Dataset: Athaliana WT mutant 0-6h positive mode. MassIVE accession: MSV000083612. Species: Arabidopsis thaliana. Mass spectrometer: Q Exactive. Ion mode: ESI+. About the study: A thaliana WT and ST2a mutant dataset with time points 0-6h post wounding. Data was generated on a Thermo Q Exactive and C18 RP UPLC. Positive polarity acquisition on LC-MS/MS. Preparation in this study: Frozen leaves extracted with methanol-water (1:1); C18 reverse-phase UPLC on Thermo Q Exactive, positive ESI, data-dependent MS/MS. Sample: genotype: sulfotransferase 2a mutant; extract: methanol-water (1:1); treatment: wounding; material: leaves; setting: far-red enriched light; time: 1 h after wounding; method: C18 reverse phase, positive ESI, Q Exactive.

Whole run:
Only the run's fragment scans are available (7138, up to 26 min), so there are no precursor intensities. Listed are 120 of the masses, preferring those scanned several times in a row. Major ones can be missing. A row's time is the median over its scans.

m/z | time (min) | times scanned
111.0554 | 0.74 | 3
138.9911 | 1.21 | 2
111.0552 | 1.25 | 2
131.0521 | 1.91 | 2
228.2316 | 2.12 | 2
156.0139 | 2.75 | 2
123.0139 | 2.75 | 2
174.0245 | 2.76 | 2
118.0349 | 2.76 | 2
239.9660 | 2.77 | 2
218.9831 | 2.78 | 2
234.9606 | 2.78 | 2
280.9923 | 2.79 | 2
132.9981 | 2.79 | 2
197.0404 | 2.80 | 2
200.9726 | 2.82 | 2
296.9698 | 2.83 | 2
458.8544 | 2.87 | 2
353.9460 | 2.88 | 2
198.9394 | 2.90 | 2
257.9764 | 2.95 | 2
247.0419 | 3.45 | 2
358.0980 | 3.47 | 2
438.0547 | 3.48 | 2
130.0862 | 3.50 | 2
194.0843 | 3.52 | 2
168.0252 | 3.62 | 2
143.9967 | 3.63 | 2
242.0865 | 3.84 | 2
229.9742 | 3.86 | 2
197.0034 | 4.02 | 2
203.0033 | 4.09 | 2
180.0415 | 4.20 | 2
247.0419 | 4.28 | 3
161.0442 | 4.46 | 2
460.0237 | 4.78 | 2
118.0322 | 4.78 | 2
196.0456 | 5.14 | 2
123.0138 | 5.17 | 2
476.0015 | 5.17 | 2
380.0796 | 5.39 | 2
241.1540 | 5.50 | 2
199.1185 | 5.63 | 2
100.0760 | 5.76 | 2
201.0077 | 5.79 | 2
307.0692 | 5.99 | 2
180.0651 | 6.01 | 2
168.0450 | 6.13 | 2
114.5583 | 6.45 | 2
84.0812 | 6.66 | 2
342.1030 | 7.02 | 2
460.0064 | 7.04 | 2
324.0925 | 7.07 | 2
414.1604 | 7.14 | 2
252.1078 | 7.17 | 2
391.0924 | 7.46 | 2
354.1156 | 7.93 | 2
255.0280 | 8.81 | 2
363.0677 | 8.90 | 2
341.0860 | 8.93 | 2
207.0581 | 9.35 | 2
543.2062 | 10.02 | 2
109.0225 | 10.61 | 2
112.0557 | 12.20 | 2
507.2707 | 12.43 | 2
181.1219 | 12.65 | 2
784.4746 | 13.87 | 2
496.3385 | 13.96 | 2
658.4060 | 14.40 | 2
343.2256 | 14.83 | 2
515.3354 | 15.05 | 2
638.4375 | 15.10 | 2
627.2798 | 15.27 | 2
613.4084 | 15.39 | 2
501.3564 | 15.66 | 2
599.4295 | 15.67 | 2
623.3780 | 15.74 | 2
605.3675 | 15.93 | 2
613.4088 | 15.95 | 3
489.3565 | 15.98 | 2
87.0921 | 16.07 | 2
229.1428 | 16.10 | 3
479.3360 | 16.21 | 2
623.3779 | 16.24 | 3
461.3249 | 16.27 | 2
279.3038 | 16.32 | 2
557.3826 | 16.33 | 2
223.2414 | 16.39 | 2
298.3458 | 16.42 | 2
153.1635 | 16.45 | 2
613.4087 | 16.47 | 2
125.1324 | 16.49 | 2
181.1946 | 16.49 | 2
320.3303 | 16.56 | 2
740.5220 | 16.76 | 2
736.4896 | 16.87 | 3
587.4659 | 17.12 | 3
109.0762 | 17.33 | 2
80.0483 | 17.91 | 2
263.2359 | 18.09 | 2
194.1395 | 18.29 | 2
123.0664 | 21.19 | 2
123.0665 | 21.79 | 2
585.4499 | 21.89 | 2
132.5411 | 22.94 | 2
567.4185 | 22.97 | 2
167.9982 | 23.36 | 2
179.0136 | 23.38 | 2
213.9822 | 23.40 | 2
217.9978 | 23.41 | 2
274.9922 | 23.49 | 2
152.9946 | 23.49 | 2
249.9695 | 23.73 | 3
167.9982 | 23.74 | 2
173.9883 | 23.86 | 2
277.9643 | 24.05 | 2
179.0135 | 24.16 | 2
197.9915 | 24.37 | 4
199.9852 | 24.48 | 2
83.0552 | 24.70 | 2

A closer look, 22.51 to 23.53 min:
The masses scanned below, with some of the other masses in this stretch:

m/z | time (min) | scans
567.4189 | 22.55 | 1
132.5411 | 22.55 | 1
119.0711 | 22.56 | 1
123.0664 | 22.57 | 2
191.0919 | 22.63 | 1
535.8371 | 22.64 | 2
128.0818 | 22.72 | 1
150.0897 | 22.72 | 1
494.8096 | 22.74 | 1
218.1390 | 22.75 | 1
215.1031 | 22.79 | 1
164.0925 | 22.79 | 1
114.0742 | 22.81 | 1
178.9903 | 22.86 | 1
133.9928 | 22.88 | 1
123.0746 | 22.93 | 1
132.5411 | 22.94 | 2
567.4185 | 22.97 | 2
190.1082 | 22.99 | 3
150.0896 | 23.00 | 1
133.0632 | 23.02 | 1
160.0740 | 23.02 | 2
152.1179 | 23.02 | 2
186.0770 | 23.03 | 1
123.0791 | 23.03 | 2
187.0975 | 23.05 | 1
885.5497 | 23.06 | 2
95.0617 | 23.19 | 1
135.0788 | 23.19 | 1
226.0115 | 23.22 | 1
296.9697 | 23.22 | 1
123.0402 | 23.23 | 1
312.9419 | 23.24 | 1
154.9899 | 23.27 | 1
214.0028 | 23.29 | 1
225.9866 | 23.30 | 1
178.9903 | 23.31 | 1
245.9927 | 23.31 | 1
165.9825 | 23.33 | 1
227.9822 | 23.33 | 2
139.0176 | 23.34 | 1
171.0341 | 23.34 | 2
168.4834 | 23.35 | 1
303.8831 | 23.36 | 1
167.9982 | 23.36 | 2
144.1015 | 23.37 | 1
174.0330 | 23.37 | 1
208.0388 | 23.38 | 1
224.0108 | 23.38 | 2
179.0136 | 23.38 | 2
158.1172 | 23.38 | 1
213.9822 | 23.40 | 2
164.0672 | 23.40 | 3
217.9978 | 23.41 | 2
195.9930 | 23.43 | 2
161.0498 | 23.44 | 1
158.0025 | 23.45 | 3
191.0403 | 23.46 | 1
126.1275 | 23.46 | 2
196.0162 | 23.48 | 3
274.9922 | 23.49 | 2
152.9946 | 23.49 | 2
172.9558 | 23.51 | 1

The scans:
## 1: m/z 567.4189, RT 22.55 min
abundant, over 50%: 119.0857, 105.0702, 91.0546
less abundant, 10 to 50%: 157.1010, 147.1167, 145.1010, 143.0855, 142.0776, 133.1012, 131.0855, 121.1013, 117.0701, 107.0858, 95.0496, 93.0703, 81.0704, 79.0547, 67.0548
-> Best ion formula, uncertain: C40H55O2+. (p = 0.81). Class: Prenol lipids.
Peak assignments:
157.1010 = C12H13+
147.1167 = C11H15+
145.1010 = C11H13+
143.0855 = C11H11+
142.0776 = C11H10+•
133.1012 = C10H13+
131.0855 = C10H11+
121.1013 = C9H13+
119.0857 = C9H11+
117.0701 = C9H9+
107.0858 = C8H11+
105.0702 = C8H9+
95.0496 = C6H7O+
93.0703 = C7H9+
91.0546 = C7H7+
81.0704 = C6H9+
79.0547 = C6H7+
67.0548 = C5H7+

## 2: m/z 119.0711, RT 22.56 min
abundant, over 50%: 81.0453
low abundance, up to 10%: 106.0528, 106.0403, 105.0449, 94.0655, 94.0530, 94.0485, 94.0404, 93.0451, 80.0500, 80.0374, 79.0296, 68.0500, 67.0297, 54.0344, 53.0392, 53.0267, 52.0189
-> Formula: undetermined. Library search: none.

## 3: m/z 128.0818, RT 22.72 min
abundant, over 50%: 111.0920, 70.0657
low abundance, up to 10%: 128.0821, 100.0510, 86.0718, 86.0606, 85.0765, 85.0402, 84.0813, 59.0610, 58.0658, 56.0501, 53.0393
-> Best ion formula, uncertain: C5H10N3O+. Much of the strong signal is not assigned to this ion.

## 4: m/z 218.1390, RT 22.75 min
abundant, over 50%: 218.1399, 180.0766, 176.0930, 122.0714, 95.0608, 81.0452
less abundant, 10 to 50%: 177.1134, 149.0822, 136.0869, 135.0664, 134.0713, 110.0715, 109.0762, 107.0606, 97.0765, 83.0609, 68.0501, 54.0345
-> Composition C11H16N5+; not identified further. Another ion of the same compound would help confirm this. (p = 0.92).
Peak assignments:
218.1399 = precursor
176.0930 = C8H10N5+
149.0822 = C7H9N4+
136.0869 = C7H10N3+
135.0664 = C6H7N4+
134.0713 = C7H8N3+
122.0714 = C6H8N3+
110.0715 = C5H8N3+
109.0762 = C6H9N2+
107.0606 = C6H7N2+
97.0765 = C5H9N2+
95.0608 = C5H7N2+
83.0609 = C4H7N2+
81.0452 = C4H5N2+
68.0501 = C4H6N+
54.0345 = C3H4N+

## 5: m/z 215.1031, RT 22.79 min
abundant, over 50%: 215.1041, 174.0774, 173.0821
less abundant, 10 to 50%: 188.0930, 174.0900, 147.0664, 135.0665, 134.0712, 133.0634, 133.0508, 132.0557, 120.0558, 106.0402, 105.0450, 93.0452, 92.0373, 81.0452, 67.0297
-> Composition C10H11N6+; not identified further. Another ion of the same compound would help confirm this. (p = 0.92).
Peak assignments:
215.1041 = precursor
188.0930 = C9H10N5+
174.0900 = C9H10N4+•
174.0774 = C8H8N5+
173.0821 = C9H9N4+
147.0664 = C7H7N4+
135.0665 = C6H7N4+
134.0712 = C7H8N3+
133.0634 = C7H7N3+•
133.0508 = C6H5N4+
132.0557 = C7H6N3+
120.0558 = C6H6N3+
106.0402 = C5H4N3+
105.0450 = C6H5N2+
93.0452 = C5H5N2+
92.0373 = C5H4N2+•
81.0452 = C4H5N2+
67.0297 = C3H3N2+

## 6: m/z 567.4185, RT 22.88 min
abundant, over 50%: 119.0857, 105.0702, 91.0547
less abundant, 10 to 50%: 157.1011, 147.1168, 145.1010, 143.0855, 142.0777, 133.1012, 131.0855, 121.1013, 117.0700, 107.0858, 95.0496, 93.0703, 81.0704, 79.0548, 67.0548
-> Best ion formula, uncertain: C40H55O2+. (p = 0.81). Class: Prenol lipids.
Peak assignments:
157.1011 = C12H13+
147.1168 = C11H15+
145.1010 = C11H13+
143.0855 = C11H11+
142.0777 = C11H10+•
133.1012 = C10H13+
131.0855 = C10H11+
121.1013 = C9H13+
119.0857 = C9H11+
117.0700 = C9H9+
107.0858 = C8H11+
105.0702 = C8H9+
95.0496 = C6H7O+
93.0703 = C7H9+
91.0547 = C7H7+
81.0704 = C6H9+
79.0548 = C6H7+
67.0548 = C5H7+

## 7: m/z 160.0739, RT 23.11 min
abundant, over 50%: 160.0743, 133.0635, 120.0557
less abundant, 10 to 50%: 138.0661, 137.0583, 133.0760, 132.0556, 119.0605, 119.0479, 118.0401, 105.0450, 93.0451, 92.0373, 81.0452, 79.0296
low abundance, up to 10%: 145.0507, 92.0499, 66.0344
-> Losses from the precursor: HCN to 133.0635. Small ions: 132.0556 C7H6N3+, 120.0557 C6H6N3+, 119.0605 C7H7N2+, 118.0401 C6H4N3+, 105.0450 C6H5N2+, 93.0451 C5H5N2+, 92.0499 C6H6N+, 81.0452 C4H5N2+, 66.0344 C4H4N+. Formula: undetermined. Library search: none.

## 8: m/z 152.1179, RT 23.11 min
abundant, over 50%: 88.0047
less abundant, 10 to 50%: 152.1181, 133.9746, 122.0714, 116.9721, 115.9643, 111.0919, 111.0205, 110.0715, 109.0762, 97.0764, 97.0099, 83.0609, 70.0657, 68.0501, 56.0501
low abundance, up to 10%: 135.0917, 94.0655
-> Best ion formula, uncertain: C8H14N3+. Much of the strong signal is not assigned to this ion.

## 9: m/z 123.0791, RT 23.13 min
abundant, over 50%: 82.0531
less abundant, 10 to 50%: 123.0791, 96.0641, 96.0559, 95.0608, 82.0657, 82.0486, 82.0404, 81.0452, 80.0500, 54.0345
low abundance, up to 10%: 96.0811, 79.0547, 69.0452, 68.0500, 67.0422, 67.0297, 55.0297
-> Small ions: 96.0559 C4H6N3+, 95.0608 C5H7N2+, 82.0657 C5H8N+, 82.0404 C3H4N3+, 81.0452 C4H5N2+, 80.0500 C5H6N+, 79.0547 C6H7+, 69.0452 C3H5N2+, 68.0500 C4H6N+, 67.0297 C3H3N2+, 55.0297 C2H3N2+, 54.0345 C3H4N+. Formula: undetermined. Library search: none.

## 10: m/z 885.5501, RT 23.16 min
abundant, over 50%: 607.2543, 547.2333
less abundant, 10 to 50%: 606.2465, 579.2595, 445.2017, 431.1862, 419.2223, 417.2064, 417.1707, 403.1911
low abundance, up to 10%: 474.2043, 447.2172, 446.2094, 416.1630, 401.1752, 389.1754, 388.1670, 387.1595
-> Best ion formula, uncertain: C55H73N4O6+.

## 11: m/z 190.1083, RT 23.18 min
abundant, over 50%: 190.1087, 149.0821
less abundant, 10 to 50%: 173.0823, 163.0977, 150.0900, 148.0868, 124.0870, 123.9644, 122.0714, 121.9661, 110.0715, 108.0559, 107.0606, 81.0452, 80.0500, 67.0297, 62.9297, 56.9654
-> Best ion formula, uncertain: C9H12N5+. (p = 0.80).
Peak assignments:
190.1087 = precursor
173.0823 = C9H9N4+
163.0977 = C8H11N4+
150.0900 = C7H10N4+•
149.0821 = C7H9N4+
148.0868 = C8H10N3+
124.0870 = C6H10N3+
122.0714 = C6H8N3+
110.0715 = C5H8N3+
108.0559 = C5H6N3+
107.0606 = C6H7N2+
81.0452 = C4H5N2+
80.0500 = C5H6N+
67.0297 = C3H3N2+

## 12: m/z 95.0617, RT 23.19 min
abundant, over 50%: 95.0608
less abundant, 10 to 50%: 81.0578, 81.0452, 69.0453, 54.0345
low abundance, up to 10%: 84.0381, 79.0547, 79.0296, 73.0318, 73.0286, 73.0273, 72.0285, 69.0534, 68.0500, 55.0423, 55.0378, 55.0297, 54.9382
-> Composition C5H7N2+; not identified further.

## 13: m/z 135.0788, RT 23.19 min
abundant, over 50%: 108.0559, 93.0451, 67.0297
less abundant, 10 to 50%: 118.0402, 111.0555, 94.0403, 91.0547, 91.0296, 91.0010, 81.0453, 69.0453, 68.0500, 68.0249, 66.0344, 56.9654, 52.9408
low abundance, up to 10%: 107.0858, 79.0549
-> Small ions: 108.0559 C5H6N3+, 107.0858 C8H11+, 94.0403 C4H4N3+, 93.0451 C5H5N2+, 91.0547 C7H7+, 91.0296 C5H3N2+, 81.0453 C4H5N2+, 79.0549 C6H7+, 69.0453 C3H5N2+, 68.0500 C4H6N+, 68.0249 C2H2N3+, 67.0297 C3H3N2+, 66.0344 C4H4N+. Formula: undetermined. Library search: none.

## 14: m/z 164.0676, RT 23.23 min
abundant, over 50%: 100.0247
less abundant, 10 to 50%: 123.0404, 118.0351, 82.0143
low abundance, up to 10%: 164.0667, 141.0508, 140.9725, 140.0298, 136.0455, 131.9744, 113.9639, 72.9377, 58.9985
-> Likely magnesium adduct ion: MgC6H10N3O+. (p = 0.56)

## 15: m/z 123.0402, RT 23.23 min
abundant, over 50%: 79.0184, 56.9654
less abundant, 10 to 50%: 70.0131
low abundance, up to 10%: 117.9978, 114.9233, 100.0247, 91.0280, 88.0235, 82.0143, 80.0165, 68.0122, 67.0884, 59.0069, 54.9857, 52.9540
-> Likely magnesium adduct ion: MgC4H7N2O+. This scan alone may not settle the call. (p = 0.73)

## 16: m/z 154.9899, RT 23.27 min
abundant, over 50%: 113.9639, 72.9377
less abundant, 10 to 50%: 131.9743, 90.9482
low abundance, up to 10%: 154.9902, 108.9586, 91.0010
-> Likely inorganic or metal-containing ion. (p = 0.80)

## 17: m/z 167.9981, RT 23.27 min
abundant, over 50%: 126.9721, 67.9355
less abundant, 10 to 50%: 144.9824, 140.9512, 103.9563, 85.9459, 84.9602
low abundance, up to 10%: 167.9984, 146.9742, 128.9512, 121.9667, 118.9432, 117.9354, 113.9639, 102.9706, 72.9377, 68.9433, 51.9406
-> Likely inorganic or metal-containing ion. (p = 0.80)

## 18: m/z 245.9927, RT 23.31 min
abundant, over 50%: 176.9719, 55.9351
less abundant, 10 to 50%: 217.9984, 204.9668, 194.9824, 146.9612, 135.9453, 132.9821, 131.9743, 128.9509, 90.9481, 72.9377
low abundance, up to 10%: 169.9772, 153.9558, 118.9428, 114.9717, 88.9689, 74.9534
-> Likely inorganic or metal-containing ion. (p = 0.80)

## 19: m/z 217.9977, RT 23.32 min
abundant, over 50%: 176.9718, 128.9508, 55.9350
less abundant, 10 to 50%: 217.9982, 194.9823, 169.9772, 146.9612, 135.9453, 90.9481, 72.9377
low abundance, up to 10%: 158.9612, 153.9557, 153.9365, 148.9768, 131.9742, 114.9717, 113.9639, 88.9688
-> Likely inorganic or metal-containing ion. (p = 0.80)

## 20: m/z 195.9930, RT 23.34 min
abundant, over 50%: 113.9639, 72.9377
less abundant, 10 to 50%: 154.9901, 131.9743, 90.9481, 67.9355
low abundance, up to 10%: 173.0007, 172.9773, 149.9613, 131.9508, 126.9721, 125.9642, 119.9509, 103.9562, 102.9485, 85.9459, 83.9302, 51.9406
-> Likely inorganic or metal-containing ion. (p = 0.80)

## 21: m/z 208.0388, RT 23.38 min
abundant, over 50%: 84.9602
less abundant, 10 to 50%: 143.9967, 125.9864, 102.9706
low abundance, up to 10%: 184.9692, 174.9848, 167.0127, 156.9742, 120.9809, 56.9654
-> Likely inorganic or metal-containing ion. (p = 0.80)

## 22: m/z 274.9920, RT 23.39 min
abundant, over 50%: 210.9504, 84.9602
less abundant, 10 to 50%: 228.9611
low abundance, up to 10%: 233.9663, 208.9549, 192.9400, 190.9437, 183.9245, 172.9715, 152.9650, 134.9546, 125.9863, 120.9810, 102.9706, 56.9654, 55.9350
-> Likely inorganic or metal-containing ion. (p = 0.80)

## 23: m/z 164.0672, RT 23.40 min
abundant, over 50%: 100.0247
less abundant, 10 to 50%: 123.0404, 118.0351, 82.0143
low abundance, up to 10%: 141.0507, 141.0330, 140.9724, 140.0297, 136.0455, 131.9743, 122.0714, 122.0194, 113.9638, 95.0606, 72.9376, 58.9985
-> Likely magnesium adduct ion: MgC6H10N3O+. (p = 0.56)

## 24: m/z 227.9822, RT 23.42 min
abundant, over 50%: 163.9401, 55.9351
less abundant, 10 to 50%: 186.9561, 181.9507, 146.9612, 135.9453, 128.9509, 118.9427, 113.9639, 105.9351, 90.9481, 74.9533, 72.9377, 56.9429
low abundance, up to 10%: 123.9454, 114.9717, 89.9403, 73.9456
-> Likely inorganic or metal-containing ion. (p = 0.80)

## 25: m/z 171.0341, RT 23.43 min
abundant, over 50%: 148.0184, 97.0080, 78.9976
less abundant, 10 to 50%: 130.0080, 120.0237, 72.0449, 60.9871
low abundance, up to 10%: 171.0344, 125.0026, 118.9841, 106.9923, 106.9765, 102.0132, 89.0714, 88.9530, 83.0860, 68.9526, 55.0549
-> Formula: undetermined. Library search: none.

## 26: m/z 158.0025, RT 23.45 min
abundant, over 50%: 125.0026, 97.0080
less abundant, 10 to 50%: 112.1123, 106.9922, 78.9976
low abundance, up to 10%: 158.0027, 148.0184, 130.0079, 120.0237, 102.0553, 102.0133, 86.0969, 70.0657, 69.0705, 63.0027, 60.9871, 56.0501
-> Formula: undetermined. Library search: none.

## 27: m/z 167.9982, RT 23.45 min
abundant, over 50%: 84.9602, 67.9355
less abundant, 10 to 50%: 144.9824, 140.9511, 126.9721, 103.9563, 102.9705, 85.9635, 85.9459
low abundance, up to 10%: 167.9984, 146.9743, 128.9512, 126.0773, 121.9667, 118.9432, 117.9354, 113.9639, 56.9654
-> Likely inorganic or metal-containing ion. (p = 0.80)

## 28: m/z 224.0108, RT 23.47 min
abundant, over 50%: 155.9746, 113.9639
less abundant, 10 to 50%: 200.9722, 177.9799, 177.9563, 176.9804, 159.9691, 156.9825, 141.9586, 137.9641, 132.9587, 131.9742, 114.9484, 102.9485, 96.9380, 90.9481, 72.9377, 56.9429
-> Likely inorganic or metal-containing ion. (p = 0.80)

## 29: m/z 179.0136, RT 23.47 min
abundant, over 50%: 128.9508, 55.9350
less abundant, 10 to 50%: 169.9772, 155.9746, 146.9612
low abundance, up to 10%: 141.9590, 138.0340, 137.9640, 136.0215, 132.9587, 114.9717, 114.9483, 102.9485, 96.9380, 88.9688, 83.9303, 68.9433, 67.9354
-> Likely inorganic or metal-containing ion. (p = 0.80)

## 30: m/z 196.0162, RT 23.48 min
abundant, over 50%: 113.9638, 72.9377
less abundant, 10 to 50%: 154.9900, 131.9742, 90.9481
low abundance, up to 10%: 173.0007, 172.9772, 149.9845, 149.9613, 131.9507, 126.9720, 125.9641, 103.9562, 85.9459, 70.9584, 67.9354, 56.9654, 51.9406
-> Likely inorganic or metal-containing ion. (p = 0.80)

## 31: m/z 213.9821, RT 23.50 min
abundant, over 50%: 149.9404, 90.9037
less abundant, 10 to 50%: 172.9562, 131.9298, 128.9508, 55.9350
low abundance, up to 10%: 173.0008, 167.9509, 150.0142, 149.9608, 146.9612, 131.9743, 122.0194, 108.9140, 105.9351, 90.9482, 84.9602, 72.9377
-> Likely inorganic or metal-containing ion. (p = 0.80)

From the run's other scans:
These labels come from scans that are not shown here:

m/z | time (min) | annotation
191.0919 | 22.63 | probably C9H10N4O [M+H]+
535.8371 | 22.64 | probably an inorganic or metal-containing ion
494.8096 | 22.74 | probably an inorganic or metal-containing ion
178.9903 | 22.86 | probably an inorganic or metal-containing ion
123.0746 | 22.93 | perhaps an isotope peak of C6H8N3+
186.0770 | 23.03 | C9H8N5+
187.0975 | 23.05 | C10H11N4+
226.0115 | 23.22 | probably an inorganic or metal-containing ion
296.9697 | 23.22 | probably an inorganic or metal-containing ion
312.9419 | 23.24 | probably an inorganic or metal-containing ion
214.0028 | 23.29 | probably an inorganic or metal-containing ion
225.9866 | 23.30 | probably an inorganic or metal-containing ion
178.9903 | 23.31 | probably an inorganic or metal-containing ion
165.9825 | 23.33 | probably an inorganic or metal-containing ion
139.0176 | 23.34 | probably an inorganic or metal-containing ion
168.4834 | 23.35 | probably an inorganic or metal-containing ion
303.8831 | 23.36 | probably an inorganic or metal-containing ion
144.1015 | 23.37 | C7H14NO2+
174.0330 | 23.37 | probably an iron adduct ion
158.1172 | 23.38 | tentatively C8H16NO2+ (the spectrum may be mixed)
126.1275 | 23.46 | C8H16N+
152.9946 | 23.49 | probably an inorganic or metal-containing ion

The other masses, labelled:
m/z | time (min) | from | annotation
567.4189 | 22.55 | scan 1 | tentatively C40H55O2+
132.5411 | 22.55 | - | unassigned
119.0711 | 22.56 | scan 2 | unassigned
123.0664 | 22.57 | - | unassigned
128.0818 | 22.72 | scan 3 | tentatively C5H10N3O+ (the spectrum may be mixed)
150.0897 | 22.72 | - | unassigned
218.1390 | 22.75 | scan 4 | probably C11H16N5+
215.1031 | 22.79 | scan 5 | probably C10H11N6+
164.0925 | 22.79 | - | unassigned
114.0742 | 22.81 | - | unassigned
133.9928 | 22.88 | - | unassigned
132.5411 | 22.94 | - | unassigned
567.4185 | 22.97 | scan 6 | tentatively C40H55O2+
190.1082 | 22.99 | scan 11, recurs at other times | tentatively C9H12N5+ (perhaps background, or a peak's tail)
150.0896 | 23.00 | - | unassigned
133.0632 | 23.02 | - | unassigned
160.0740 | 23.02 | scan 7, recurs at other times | unassigned (perhaps background, or a peak's tail)
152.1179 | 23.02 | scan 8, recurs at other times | tentatively C8H14N3+ (the spectrum may be mixed) (perhaps background, or a peak's tail)
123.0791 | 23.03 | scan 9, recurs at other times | unassigned (perhaps background, or a peak's tail)
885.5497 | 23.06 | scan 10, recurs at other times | tentatively C55H73N4O6+ (perhaps background, or a peak's tail)
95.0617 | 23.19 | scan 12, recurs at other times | probably C5H7N2+ (perhaps background, or a peak's tail)
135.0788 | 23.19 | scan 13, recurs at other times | unassigned (perhaps background, or a peak's tail)
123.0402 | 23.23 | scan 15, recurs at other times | probably a magnesium adduct ion (perhaps background, or a peak's tail)
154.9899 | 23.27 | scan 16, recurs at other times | probably an inorganic or metal-containing ion (perhaps background, or a peak's tail)
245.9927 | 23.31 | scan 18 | probably an inorganic or metal-containing ion
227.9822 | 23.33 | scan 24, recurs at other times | probably an inorganic or metal-containing ion (perhaps background, or a peak's tail)
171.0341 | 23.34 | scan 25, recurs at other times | unassigned (perhaps background, or a peak's tail)
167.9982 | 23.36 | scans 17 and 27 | probably an inorganic or metal-containing ion
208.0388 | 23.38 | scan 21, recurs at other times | probably an inorganic or metal-containing ion (perhaps background, or a peak's tail)
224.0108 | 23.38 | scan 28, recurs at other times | probably an inorganic or metal-containing ion (perhaps background, or a peak's tail)
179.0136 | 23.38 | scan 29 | probably an inorganic or metal-containing ion
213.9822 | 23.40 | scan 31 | probably an inorganic or metal-containing ion
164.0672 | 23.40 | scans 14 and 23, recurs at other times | probably a magnesium adduct ion (perhaps background, or a peak's tail)
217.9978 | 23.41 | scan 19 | probably an inorganic or metal-containing ion
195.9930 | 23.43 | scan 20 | probably an inorganic or metal-containing ion
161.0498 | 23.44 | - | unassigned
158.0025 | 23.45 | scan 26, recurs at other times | unassigned (perhaps background, or a peak's tail)
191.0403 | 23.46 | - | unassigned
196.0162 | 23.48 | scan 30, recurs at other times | probably an inorganic or metal-containing ion (perhaps background, or a peak's tail)
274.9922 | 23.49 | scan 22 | probably an inorganic or metal-containing ion
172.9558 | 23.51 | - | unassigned